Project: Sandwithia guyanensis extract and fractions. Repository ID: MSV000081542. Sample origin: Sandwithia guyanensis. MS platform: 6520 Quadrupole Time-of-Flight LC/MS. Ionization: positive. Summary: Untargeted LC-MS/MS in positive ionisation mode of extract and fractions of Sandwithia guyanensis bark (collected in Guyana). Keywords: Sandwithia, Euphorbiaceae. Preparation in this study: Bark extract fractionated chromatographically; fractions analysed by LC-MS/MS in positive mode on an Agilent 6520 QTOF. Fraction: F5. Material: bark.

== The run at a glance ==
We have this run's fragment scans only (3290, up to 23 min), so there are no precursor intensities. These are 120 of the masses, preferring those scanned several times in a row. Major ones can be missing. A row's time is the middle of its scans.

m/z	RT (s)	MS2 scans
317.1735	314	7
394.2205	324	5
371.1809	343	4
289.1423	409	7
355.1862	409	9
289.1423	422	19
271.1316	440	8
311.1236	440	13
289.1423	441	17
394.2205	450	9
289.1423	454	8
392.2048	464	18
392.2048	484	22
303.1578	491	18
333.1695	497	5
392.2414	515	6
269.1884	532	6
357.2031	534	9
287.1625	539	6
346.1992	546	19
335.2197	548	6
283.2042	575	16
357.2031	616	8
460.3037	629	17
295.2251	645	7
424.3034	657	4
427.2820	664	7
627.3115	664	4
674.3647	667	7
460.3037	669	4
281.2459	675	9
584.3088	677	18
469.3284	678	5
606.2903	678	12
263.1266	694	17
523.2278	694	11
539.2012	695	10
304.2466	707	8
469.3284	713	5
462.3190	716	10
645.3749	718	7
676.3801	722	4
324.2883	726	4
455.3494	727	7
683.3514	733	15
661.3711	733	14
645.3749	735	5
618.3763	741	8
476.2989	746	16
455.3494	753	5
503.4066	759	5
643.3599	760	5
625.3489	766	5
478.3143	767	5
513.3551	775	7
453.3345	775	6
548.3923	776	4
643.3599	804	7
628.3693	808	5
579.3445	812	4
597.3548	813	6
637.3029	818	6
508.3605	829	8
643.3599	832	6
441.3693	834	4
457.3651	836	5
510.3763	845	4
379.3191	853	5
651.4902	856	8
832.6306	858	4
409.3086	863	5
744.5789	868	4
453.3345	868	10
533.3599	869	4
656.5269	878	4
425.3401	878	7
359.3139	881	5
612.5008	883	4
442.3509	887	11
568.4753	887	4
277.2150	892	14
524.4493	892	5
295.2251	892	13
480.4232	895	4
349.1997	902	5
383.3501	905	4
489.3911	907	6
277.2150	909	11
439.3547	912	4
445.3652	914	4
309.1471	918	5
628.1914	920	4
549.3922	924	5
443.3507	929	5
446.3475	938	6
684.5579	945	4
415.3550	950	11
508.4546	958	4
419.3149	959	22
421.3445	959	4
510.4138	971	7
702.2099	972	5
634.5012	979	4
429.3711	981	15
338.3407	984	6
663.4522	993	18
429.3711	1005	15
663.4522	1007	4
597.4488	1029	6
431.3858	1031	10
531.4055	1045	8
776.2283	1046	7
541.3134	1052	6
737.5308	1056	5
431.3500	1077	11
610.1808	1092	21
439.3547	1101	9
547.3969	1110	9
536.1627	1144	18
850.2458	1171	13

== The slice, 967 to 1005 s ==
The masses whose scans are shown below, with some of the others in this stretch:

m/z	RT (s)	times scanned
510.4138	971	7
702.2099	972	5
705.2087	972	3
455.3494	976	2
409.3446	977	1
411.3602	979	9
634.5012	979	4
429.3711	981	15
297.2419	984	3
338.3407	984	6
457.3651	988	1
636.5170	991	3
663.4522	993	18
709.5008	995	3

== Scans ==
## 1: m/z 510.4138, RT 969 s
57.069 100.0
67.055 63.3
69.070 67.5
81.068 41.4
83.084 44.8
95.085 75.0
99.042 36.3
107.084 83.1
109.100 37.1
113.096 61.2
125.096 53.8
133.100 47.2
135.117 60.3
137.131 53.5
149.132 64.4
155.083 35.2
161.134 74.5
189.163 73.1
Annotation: Best ion formula, uncertain: C30H56NO5+.

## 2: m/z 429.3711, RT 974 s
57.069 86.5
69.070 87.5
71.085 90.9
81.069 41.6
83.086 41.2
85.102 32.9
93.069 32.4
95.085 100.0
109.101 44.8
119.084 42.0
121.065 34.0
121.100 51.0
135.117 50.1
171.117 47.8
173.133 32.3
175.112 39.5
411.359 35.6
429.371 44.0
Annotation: Likely formula C29H48O2 ([M+H]+, ion C29H49O2+). Estimated probability 0.93.
Chance of each structure for C29H48O2 [M+H]+:
CCC(CCC(C)C1CCC2C3C(=O)C=C4CC(O)CCC4(C)C3CCC12C)C(C)C 0.46
Stigmastane-3,6-dione, CCC(CCC(C)C1CCC2C3CC(=O)C4CC(=O)CCC4(C)C3CCC12C)C(C)C 0.08
CCC(CCC(C)C1CCC2C3C(C=O)=C4CC(O)CCC4(C)C3CCC12C)C(C)C 0.04
CCC(CCC(C)C1CCC2C3C(=O)C(=O)C4CCCCC4(C)C3CCC12C)C(C)C 0.03
something else 0.39
Annotated peaks:
m/z 57.069 C4H9+
m/z 69.070 C5H9+
m/z 71.085 C5H11+
m/z 81.069 C6H9+
m/z 83.086 C6H11+
m/z 85.102 C6H13+
m/z 93.069 C7H9+
m/z 95.085 C7H11+
m/z 109.101 C8H13+
m/z 121.065 C8H9O+
m/z 135.117 C10H15+
m/z 171.117 C13H15+
m/z 173.133 C13H17+
m/z 175.112 C12H15O+
m/z 429.371 precursor

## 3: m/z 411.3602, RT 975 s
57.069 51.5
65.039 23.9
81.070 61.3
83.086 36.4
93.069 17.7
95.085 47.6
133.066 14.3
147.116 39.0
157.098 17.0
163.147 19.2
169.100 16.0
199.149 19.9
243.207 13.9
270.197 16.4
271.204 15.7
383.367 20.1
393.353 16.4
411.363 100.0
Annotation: The ion is C29H47O+. Estimated probability 0.91.
Annotated peaks:
m/z 57.069 C4H9+
m/z 65.039 C5H5+
m/z 81.070 C6H9+
m/z 83.086 C6H11+
m/z 95.085 C7H11+
m/z 133.066 C9H9O+
m/z 163.147 C12H19+
m/z 169.100 C13H13+
m/z 199.149 C15H19+
m/z 270.197 C19H26O+•
m/z 383.367 C28H47+ loss of CO
m/z 393.353 C29H45+ loss of H2O
m/z 411.363 precursor

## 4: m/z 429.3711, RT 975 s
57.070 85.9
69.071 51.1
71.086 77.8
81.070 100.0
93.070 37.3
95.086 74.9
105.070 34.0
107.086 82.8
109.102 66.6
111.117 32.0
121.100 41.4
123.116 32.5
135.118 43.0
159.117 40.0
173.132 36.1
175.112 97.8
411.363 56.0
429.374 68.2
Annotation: The ion is C29H49O2+. Estimated probability 1.00.
Annotated peaks:
m/z 57.070 C4H9+
m/z 69.071 C5H9+
m/z 71.086 C5H11+
m/z 81.070 C6H9+
m/z 93.070 C7H9+
m/z 95.086 C7H11+
m/z 105.070 C8H9+
m/z 107.086 C8H11+
m/z 111.117 C8H15+
m/z 123.116 C9H15+
m/z 135.118 C10H15+
m/z 159.117 C12H15+
m/z 173.132 C13H17+
m/z 175.112 C12H15O+
m/z 411.363 C29H47O+ loss of H2O
m/z 429.374 precursor

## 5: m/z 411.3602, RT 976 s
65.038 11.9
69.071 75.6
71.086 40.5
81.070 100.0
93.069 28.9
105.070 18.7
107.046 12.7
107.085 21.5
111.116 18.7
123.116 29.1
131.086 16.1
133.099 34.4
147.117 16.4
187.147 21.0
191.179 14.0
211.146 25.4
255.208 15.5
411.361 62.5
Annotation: The ion is C29H47O+. Estimated probability 0.97.
Chance of each structure for C29H46O [M+H]+:
4alpha-methyl-5alpha-ergosta-8,14,24(28)-trien-3beta-ol, C=C(CCC(C)C1CC=C2C3=C(CCC21C)C1(C)CCC(O)C(C)C1CC3)C(C)C 0.06
4,4-Dimethylcholesta-8,14,24-trienol, CC(C)=CCCC(C)C1CC=C2C3=C(CCC21C)C1(C)CCC(O)C(C)(C)C1CC3 0.06
CCC1C(O)CCC2(C)C3=C(CCC12)C1=CCC(C(C)CCC=C(C)C)C1(C)CC3 0.04
something else 0.84
Annotated peaks:
m/z 69.071 C5H9+
m/z 71.086 C5H11+
m/z 81.070 C6H9+
m/z 93.069 C7H9+
m/z 105.070 C8H9+
m/z 123.116 C9H15+
m/z 131.086 C10H11+
m/z 147.117 C11H15+
m/z 187.147 C14H19+
m/z 191.179 C14H23+
m/z 411.361 precursor

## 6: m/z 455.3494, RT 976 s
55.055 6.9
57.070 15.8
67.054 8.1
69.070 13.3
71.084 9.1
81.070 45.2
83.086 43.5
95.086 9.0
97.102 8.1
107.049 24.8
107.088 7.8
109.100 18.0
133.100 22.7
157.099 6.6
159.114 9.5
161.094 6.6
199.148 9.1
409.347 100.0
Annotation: The ion is C30H47O3+. Estimated probability 0.99.
Annotated peaks:
m/z 55.055 C4H7+
m/z 57.070 C4H9+
m/z 67.054 C5H7+
m/z 69.070 C5H9+
m/z 81.070 C6H9+
m/z 83.086 C6H11+
m/z 95.086 C7H11+
m/z 97.102 C7H13+
m/z 107.049 C7H7O+
m/z 199.148 C15H19+
m/z 409.347 C29H45O+ loss of CH2O2

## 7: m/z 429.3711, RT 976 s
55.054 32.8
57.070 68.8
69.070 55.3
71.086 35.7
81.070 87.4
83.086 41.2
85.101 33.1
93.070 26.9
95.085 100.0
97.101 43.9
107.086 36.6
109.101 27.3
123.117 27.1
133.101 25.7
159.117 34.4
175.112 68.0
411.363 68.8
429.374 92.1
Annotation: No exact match. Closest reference: cholestan-6-oxo-3,5-diol (LMST01010126), CC(C)CCCC(C)C1CCC2C3CC(=O)C4(O)CC(O)CCC4(C)C3CCC12C ([M+H-H2O]+ 401.3414), shifted by +28.0313 (+C2H4). That gives C29H49O2+. The link is tentative.
Annotated peaks:
m/z 55.054 C4H7+
m/z 57.070 C4H9+
m/z 69.070 C5H9+
m/z 71.086 C5H11+
m/z 81.070 C6H9+
m/z 83.086 C6H11+
m/z 85.101 C6H13+
m/z 93.070 C7H9+
m/z 95.085 C7H11+
m/z 97.101 C7H13+
m/z 107.086 C8H11+
m/z 109.101 C8H13+
m/z 123.117 C9H15+
m/z 133.101 C10H13+
m/z 159.117 C12H15+
m/z 175.112 C12H15O+
m/z 411.363 C29H47O+ loss of H2O
m/z 429.374 precursor

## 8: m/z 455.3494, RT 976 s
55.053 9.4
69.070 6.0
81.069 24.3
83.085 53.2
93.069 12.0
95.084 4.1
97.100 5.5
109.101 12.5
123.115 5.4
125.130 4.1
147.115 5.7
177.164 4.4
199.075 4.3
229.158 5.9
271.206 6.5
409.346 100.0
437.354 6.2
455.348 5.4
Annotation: The ion is C30H47O3+. Estimated probability 1.00.
Annotated peaks:
m/z 69.070 C5H9+
m/z 81.069 C6H9+
m/z 83.085 C6H11+
m/z 93.069 C7H9+
m/z 97.100 C7H13+
m/z 109.101 C8H13+
m/z 177.164 C13H21+
m/z 199.075 C13H11O2+
m/z 271.206 C19H27O+
m/z 409.346 C29H45O+ loss of CH2O2
m/z 455.348 precursor

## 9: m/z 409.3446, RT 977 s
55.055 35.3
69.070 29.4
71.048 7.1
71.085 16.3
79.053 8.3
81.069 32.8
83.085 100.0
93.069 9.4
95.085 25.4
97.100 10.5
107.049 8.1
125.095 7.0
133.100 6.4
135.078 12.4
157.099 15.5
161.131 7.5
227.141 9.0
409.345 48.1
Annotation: The ion is C29H45O+. Estimated probability 0.99.
Chance of each structure:
CCC(C=CC(C)C1CCC2C3CC(=O)C4=CC=CCC4(C)C3CCC12C)C(C)C as [M+H]+ 0.04
CCC(C=CC(C)C1CCC2C3C(=O)C=C4C=CCCC4(C)C3CCC12C)C(C)C as [M+H]+ 0.04
CCC(C=CC(C)C1CCC2C3C=CC4(OO)CC(O)CCC4(C)C3CCC12C)C(C)C as [M+H-2H2O]+ 0.04
something else 0.88
Annotated peaks:
m/z 55.055 C4H7+
m/z 69.070 C5H9+
m/z 71.085 C5H11+
m/z 81.069 C6H9+
m/z 83.085 C6H11+
m/z 95.085 C7H11+
m/z 107.049 C7H7O+
m/z 409.345 precursor

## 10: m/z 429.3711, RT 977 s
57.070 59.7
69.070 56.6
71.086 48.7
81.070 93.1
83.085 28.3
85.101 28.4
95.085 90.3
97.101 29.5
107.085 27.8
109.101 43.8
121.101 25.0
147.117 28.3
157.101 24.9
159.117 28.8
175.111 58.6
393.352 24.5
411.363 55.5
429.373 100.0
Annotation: Level 3: related to the [M+H-H2O]+ ion of cholestan-6-oxo-3,5-diol (LMST01010126), CC(C)CCCC(C)C1CCC2C3CC(=O)C4(O)CC(O)CCC4(C)C3CCC12C, with +C2H4 (+28.0313 Da). That gives C29H49O2+. The formula is firmer than the structure.
Annotated peaks:
m/z 57.070 C4H9+
m/z 69.070 C5H9+
m/z 71.086 C5H11+
m/z 81.070 C6H9+
m/z 83.085 C6H11+
m/z 85.101 C6H13+
m/z 95.085 C7H11+
m/z 97.101 C7H13+
m/z 107.085 C8H11+
m/z 109.101 C8H13+
m/z 147.117 C11H15+
m/z 157.101 C12H13+
m/z 159.117 C12H15+
m/z 175.111 C12H15O+
m/z 393.352 C29H45+ loss of 2 H2O
m/z 411.363 C29H47O+ loss of H2O
m/z 429.373 precursor

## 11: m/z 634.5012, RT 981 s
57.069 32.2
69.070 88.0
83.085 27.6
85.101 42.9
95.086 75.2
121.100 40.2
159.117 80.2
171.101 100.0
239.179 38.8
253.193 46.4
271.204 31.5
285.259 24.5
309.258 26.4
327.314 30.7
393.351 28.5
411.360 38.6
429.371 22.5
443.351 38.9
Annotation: Best ion formula, uncertain: C38H68NO6+. Estimated probability 0.58.
Annotated peaks:
m/z 57.069 C4H9+
m/z 69.070 C5H9+
m/z 83.085 C6H11+
m/z 85.101 C6H13+
m/z 95.086 C7H11+
m/z 159.117 C12H15+
m/z 171.101 C9H15O3+
m/z 239.179 C18H23+
m/z 309.258 C23H33+
m/z 429.371 C29H49O2+
m/z 443.351 C29H47O3+

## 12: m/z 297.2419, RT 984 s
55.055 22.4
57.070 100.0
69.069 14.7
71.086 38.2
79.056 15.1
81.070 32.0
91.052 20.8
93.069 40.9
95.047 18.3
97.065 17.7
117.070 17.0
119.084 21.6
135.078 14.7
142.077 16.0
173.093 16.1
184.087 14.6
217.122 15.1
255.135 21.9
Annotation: The ion is C18H33O3+. Estimated probability 0.93.
Annotated peaks:
m/z 55.055 C4H7+
m/z 57.070 C4H9+
m/z 69.069 C5H9+
m/z 71.086 C5H11+
m/z 81.070 C6H9+
m/z 93.069 C7H9+
m/z 97.065 C6H9O+
m/z 117.070 C9H9+

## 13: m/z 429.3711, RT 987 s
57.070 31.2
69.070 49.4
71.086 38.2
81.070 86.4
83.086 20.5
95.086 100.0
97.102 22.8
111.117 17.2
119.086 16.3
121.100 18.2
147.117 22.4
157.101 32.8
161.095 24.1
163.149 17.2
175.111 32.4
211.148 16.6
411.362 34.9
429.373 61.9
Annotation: Likely formula C29H48O2 ([M+H]+, ion C29H49O2+). Estimated probability 0.96.
Chance of each structure for C29H48O2 [M+H]+:
CCC(CCC(C)C1CCC2C3C(=O)C=C4CC(O)CCC4(C)C3CCC12C)C(C)C 0.46
Stigmastane-3,6-dione, CCC(CCC(C)C1CCC2C3CC(=O)C4CC(=O)CCC4(C)C3CCC12C)C(C)C 0.08
CCC(CCC(C)C1CCC2C3C(C=O)=C4CC(O)CCC4(C)C3CCC12C)C(C)C 0.04
CCC(CCC(C)C1CCC2C3C(=O)C(=O)C4CCCCC4(C)C3CCC12C)C(C)C 0.03
something else 0.39
Annotated peaks:
m/z 57.070 C4H9+
m/z 69.070 C5H9+
m/z 71.086 C5H11+
m/z 81.070 C6H9+
m/z 83.086 C6H11+
m/z 95.086 C7H11+
m/z 97.102 C7H13+
m/z 111.117 C8H15+
m/z 119.086 C9H11+
m/z 147.117 C11H15+
m/z 157.101 C12H13+
m/z 163.149 C12H19+
m/z 175.111 C12H15O+
m/z 211.148 C16H19+
m/z 411.362 C29H47O+ loss of H2O
m/z 429.373 precursor

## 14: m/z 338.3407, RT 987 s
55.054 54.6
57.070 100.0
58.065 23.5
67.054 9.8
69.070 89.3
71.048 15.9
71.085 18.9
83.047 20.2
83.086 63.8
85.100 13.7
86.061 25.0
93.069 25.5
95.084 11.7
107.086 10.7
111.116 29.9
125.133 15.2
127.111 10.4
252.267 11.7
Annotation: Likely formula C22H43NO ([M+H]+, ion C22H44NO+). Estimated probability 1.00.
Annotated peaks:
m/z 55.054 C4H7+
m/z 57.070 C4H9+
m/z 58.065 C3H8N+
m/z 67.054 C5H7+
m/z 69.070 C5H9+
m/z 71.085 C5H11+
m/z 83.086 C6H11+
m/z 85.100 C6H13+
m/z 86.061 C4H8NO+
m/z 93.069 C7H9+
m/z 107.086 C8H11+
m/z 111.116 C8H15+
m/z 125.133 C9H17+
m/z 127.111 C8H15O+

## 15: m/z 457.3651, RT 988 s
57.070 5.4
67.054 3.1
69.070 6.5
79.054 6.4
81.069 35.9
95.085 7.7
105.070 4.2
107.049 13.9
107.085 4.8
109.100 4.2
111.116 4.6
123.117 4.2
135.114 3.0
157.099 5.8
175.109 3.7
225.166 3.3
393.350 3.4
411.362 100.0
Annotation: The ion is C30H49O3+. Estimated probability 0.98.
Annotated peaks:
m/z 57.070 C4H9+
m/z 69.070 C5H9+
m/z 79.054 C6H7+
m/z 81.069 C6H9+
m/z 95.085 C7H11+
m/z 105.070 C8H9+
m/z 107.049 C7H7O+
m/z 107.085 C8H11+
m/z 111.116 C8H15+
m/z 123.117 C9H15+
m/z 411.362 C29H47O+ loss of CH2O2

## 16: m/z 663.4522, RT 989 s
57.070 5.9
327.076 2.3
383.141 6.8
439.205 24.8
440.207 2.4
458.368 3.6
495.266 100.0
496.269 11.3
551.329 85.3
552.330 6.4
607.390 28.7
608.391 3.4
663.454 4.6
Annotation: Neutral formula C42H63O4P ([M+H]+); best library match Tris(2,4-di-tert-butylphenyl)phosphate, SMILES CC(C)(C)c1ccc(OP(=O)(Oc2ccc(C(C)(C)C)cc2C(C)(C)C)Oc2ccc(C(C)(C)C)cc2C(C)(C)C)c(C(C)(C)C)c1.
Annotated peaks:
m/z 383.141 C22H24O4P+
m/z 439.205 C26H32O4P+
m/z 495.266 C30H40O4P+
m/z 551.329 C34H48O4P+
m/z 607.390 C38H56O4P+ loss of C4H8
m/z 663.454 precursor

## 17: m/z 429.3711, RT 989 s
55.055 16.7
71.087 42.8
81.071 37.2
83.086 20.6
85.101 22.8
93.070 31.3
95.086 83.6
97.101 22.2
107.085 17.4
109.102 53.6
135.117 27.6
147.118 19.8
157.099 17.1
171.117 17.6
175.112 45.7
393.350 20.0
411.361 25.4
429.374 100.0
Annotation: Likely formula C29H48O2 ([M+H]+, ion C29H49O2+). Estimated probability 0.93.
Chance of each structure for C29H48O2 [M+H]+:
CCC(CCC(C)C1CCC2C3C(=O)C=C4CC(O)CCC4(C)C3CCC12C)C(C)C 0.46
Stigmastane-3,6-dione, CCC(CCC(C)C1CCC2C3CC(=O)C4CC(=O)CCC4(C)C3CCC12C)C(C)C 0.08
CCC(CCC(C)C1CCC2C3C(C=O)=C4CC(O)CCC4(C)C3CCC12C)C(C)C 0.04
CCC(CCC(C)C1CCC2C3C(=O)C(=O)C4CCCCC4(C)C3CCC12C)C(C)C 0.03
something else 0.39
Annotated peaks:
m/z 55.055 C4H7+
m/z 81.071 C6H9+
m/z 83.086 C6H11+
m/z 85.101 C6H13+
m/z 93.070 C7H9+
m/z 95.086 C7H11+
m/z 97.101 C7H13+
m/z 107.085 C8H11+
m/z 135.117 C10H15+
m/z 147.118 C11H15+
m/z 171.117 C13H15+
m/z 175.112 C12H15O+
m/z 393.350 C29H45+ loss of 2 H2O
m/z 411.361 C29H47O+ loss of H2O
m/z 429.374 precursor

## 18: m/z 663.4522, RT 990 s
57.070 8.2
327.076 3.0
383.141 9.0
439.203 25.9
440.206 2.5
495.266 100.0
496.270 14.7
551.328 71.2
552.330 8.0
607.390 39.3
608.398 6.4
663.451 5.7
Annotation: [M+H]+, C42H63O4P, CC(C)(C)c1cc(C(C)(C)C)ccc1OP(=O)(Oc1ccc(C(C)(C)C)cc1C(C)(C)C)Oc1ccc(C(C)(C)C)cc1C(C)(C)C, Tris(2,4-di-tert-butylphenyl)phosphate [level 2] Stereochemistry is not determined.
Annotated peaks:
m/z 383.141 C22H24O4P+
m/z 439.203 C26H32O4P+
m/z 495.266 C30H40O4P+
m/z 551.328 C34H48O4P+
m/z 607.390 C38H56O4P+ loss of C4H8
m/z 663.451 precursor

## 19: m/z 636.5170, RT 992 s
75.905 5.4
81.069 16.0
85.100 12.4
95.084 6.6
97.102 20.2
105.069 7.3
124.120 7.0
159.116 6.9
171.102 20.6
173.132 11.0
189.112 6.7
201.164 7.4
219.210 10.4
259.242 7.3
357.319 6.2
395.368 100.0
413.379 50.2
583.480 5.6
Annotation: Best ion formula, uncertain: C38H70NO6+. Estimated probability 0.78.
Annotated peaks:
m/z 81.069 C6H9+
m/z 97.102 C7H13+
m/z 159.116 C12H15+
m/z 171.102 C9H15O3+
m/z 173.132 C13H17+
m/z 189.112 C9H17O4+
m/z 201.164 C15H21+
m/z 219.210 C16H27+
m/z 259.242 C19H31+
m/z 413.379 C29H49O+

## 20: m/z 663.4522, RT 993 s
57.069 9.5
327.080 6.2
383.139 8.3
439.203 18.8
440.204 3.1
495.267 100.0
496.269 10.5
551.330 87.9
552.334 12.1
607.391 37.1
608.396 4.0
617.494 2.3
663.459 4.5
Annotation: [M+H]+, C42H63O4P, CC(C)(C)c1ccc(OP(=O)(Oc2ccc(C(C)(C)C)cc2C(C)(C)C)Oc2ccc(C(C)(C)C)cc2C(C)(C)C)c(C(C)(C)C)c1, Tris(2,4-di-tert-butylphenyl)phosphate [level 2].
Annotated peaks:
m/z 439.203 C26H32O4P+
m/z 495.267 C30H40O4P+
m/z 551.330 C34H48O4P+
m/z 607.391 C38H56O4P+ loss of C4H8
m/z 663.459 precursor

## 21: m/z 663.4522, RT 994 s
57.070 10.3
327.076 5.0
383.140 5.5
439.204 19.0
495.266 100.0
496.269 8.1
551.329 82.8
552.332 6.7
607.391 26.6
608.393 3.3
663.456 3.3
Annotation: Neutral formula C42H63O4P ([M+H]+); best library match Tris(2,4-di-tert-butylphenyl)phosphate, SMILES CC(C)(C)c1ccc(OP(=O)(Oc2ccc(C(C)(C)C)cc2C(C)(C)C)Oc2ccc(C(C)(C)C)cc2C(C)(C)C)c(C(C)(C)C)c1.
Annotated peaks:
m/z 383.140 C22H24O4P+
m/z 439.204 C26H32O4P+
m/z 495.266 C30H40O4P+
m/z 551.329 C34H48O4P+
m/z 607.391 C38H56O4P+ loss of C4H8
m/z 663.456 precursor

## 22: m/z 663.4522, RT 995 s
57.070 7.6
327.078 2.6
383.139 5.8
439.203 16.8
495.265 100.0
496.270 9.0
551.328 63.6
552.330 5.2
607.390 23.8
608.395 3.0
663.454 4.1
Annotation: Neutral formula C42H63O4P ([M+H]+); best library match Tris(2,4-di-tert-butylphenyl)phosphate, SMILES CC(C)(C)c1ccc(OP(=O)(Oc2ccc(C(C)(C)C)cc2C(C)(C)C)Oc2ccc(C(C)(C)C)cc2C(C)(C)C)c(C(C)(C)C)c1. Stereochemistry is not determined.
Annotated peaks:
m/z 439.203 C26H32O4P+
m/z 495.265 C30H40O4P+
m/z 551.328 C34H48O4P+
m/z 607.390 C38H56O4P+ loss of C4H8
m/z 663.454 precursor

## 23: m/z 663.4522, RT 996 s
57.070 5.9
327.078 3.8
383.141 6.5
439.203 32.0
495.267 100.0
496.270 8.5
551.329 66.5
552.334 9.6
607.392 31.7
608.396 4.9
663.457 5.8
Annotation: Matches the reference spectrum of Tris(2,4-di-tert-butylphenyl)phosphate. Formula C42H63O4P, ion [M+H]+, structure CC(C)(C)c1ccc(OP(=O)(Oc2ccc(C(C)(C)C)cc2C(C)(C)C)Oc2ccc(C(C)(C)C)cc2C(C)(C)C)c(C(C)(C)C)c1.
Annotated peaks:
m/z 383.141 C22H24O4P+
m/z 439.203 C26H32O4P+
m/z 495.267 C30H40O4P+
m/z 551.329 C34H48O4P+
m/z 607.392 C38H56O4P+ loss of C4H8
m/z 663.457 precursor

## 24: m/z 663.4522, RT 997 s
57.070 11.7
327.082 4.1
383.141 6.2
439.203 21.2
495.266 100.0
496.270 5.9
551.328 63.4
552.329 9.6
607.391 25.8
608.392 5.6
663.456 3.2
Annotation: Level 2: Tris(2,4-di-tert-butylphenyl)phosphate | C42H63O4P | [M+H]+ | CC(C)(C)c1ccc(OP(=O)(Oc2ccc(C(C)(C)C)cc2C(C)(C)C)Oc2ccc(C(C)(C)C)cc2C(C)(C)C)c(C(C)(C)C)c1 Stereochemistry is not determined.
Annotated peaks:
m/z 383.141 C22H24O4P+
m/z 439.203 C26H32O4P+
m/z 495.266 C30H40O4P+
m/z 551.328 C34H48O4P+
m/z 607.391 C38H56O4P+ loss of C4H8
m/z 663.456 precursor

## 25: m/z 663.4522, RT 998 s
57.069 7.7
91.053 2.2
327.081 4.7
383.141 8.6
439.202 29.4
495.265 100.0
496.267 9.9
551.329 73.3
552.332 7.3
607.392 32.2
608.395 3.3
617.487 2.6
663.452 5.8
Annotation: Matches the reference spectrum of Tris(2,4-di-tert-butylphenyl)phosphate. Formula C42H63O4P, ion [M+H]+, structure CC(C)(C)c1ccc(OP(=O)(Oc2ccc(C(C)(C)C)cc2C(C)(C)C)Oc2ccc(C(C)(C)C)cc2C(C)(C)C)c(C(C)(C)C)c1. A positional isomer or stereoisomer could give the same spectrum.
Annotated peaks:
m/z 383.141 C22H24O4P+
m/z 439.202 C26H32O4P+
m/z 495.265 C30H40O4P+
m/z 551.329 C34H48O4P+
m/z 607.392 C38H56O4P+ loss of C4H8
m/z 663.452 precursor

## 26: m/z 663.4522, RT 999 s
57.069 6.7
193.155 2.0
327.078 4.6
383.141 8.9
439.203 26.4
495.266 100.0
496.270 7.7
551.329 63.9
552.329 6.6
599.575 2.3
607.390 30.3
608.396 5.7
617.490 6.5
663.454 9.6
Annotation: Putatively Tris(2,4-di-tert-butylphenyl)phosphate (C42H63O4P, [M+H]+): CC(C)(C)c1ccc(OP(=O)(Oc2ccc(C(C)(C)C)cc2C(C)(C)C)Oc2ccc(C(C)(C)C)cc2C(C)(C)C)c(C(C)(C)C)c1 Isomers are not excluded.
Annotated peaks:
m/z 383.141 C22H24O4P+
m/z 439.203 C26H32O4P+
m/z 495.266 C30H40O4P+
m/z 551.329 C34H48O4P+
m/z 607.390 C38H56O4P+ loss of C4H8
m/z 663.454 precursor

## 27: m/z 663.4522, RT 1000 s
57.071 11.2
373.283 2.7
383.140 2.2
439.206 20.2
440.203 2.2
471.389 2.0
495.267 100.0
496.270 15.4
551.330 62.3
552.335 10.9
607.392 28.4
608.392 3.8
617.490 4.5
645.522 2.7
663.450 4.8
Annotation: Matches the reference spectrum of Tris(2,4-di-tert-butylphenyl)phosphate. Formula C42H63O4P, ion [M+H]+, structure CC(C)(C)c1ccc(OP(=O)(Oc2ccc(C(C)(C)C)cc2C(C)(C)C)Oc2ccc(C(C)(C)C)cc2C(C)(C)C)c(C(C)(C)C)c1. A positional isomer or stereoisomer could give the same spectrum.
Annotated peaks:
m/z 383.140 C22H24O4P+
m/z 495.267 C30H40O4P+
m/z 551.330 C34H48O4P+
m/z 607.392 C38H56O4P+ loss of C4H8
m/z 663.450 precursor

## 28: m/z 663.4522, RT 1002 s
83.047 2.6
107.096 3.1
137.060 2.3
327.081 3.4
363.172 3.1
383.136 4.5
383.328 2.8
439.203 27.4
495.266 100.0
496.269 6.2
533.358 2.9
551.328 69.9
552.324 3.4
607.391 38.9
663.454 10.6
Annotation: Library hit: Tris(2,4-di-tert-butylphenyl)phosphate; C42H63O4P; [M+H]+; CC(C)(C)c1ccc(OP(=O)(Oc2ccc(C(C)(C)C)cc2C(C)(C)C)Oc2ccc(C(C)(C)C)cc2C(C)(C)C)c(C(C)(C)C)c1. Regioisomers cannot be ruled out by MS2.
Annotated peaks:
m/z 439.203 C26H32O4P+
m/z 495.266 C30H40O4P+
m/z 551.328 C34H48O4P+
m/z 607.391 C38H56O4P+ loss of C4H8
m/z 663.454 precursor

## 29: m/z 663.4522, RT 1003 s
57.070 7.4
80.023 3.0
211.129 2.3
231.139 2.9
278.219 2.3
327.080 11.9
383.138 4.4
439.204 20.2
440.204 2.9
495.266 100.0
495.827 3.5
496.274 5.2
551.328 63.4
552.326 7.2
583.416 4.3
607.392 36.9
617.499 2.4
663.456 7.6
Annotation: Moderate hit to Tris(2,4-di-tert-butylphenyl)phosphate, CC(C)(C)c1ccc(OP(=O)(Oc2ccc(C(C)(C)C)cc2C(C)(C)C)Oc2ccc(C(C)(C)C)cc2C(C)(C)C)c(C(C)(C)C)c1; C42H63O4P as [M+H]+. The formula is firmer than the structure.
Annotated peaks:
m/z 439.204 C26H32O4P+
m/z 495.266 C30H40O4P+
m/z 551.328 C34H48O4P+
m/z 607.392 C38H56O4P+ loss of C4H8
m/z 663.456 precursor

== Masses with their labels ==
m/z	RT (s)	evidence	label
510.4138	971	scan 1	tentatively C30H56NO5+
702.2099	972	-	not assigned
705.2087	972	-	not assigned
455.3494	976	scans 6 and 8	C30H47O3+
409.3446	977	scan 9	C29H45O+
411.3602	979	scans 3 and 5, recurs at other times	C29H47O+ (perhaps background, or a peak's tail)
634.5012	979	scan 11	tentatively C38H68NO6+
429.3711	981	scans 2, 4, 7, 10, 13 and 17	probably C29H48O2 [M+H]+
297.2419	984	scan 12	C18H33O3+
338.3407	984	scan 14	probably C22H43NO [M+H]+
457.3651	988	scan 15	C30H49O3+
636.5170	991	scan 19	tentatively C38H70NO6+
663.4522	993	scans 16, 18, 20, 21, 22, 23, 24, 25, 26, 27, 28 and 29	putatively Tris(2,4-di-tert-butylphenyl)phosphate, C42H63O4P [M+H]+, usually a lab contaminant
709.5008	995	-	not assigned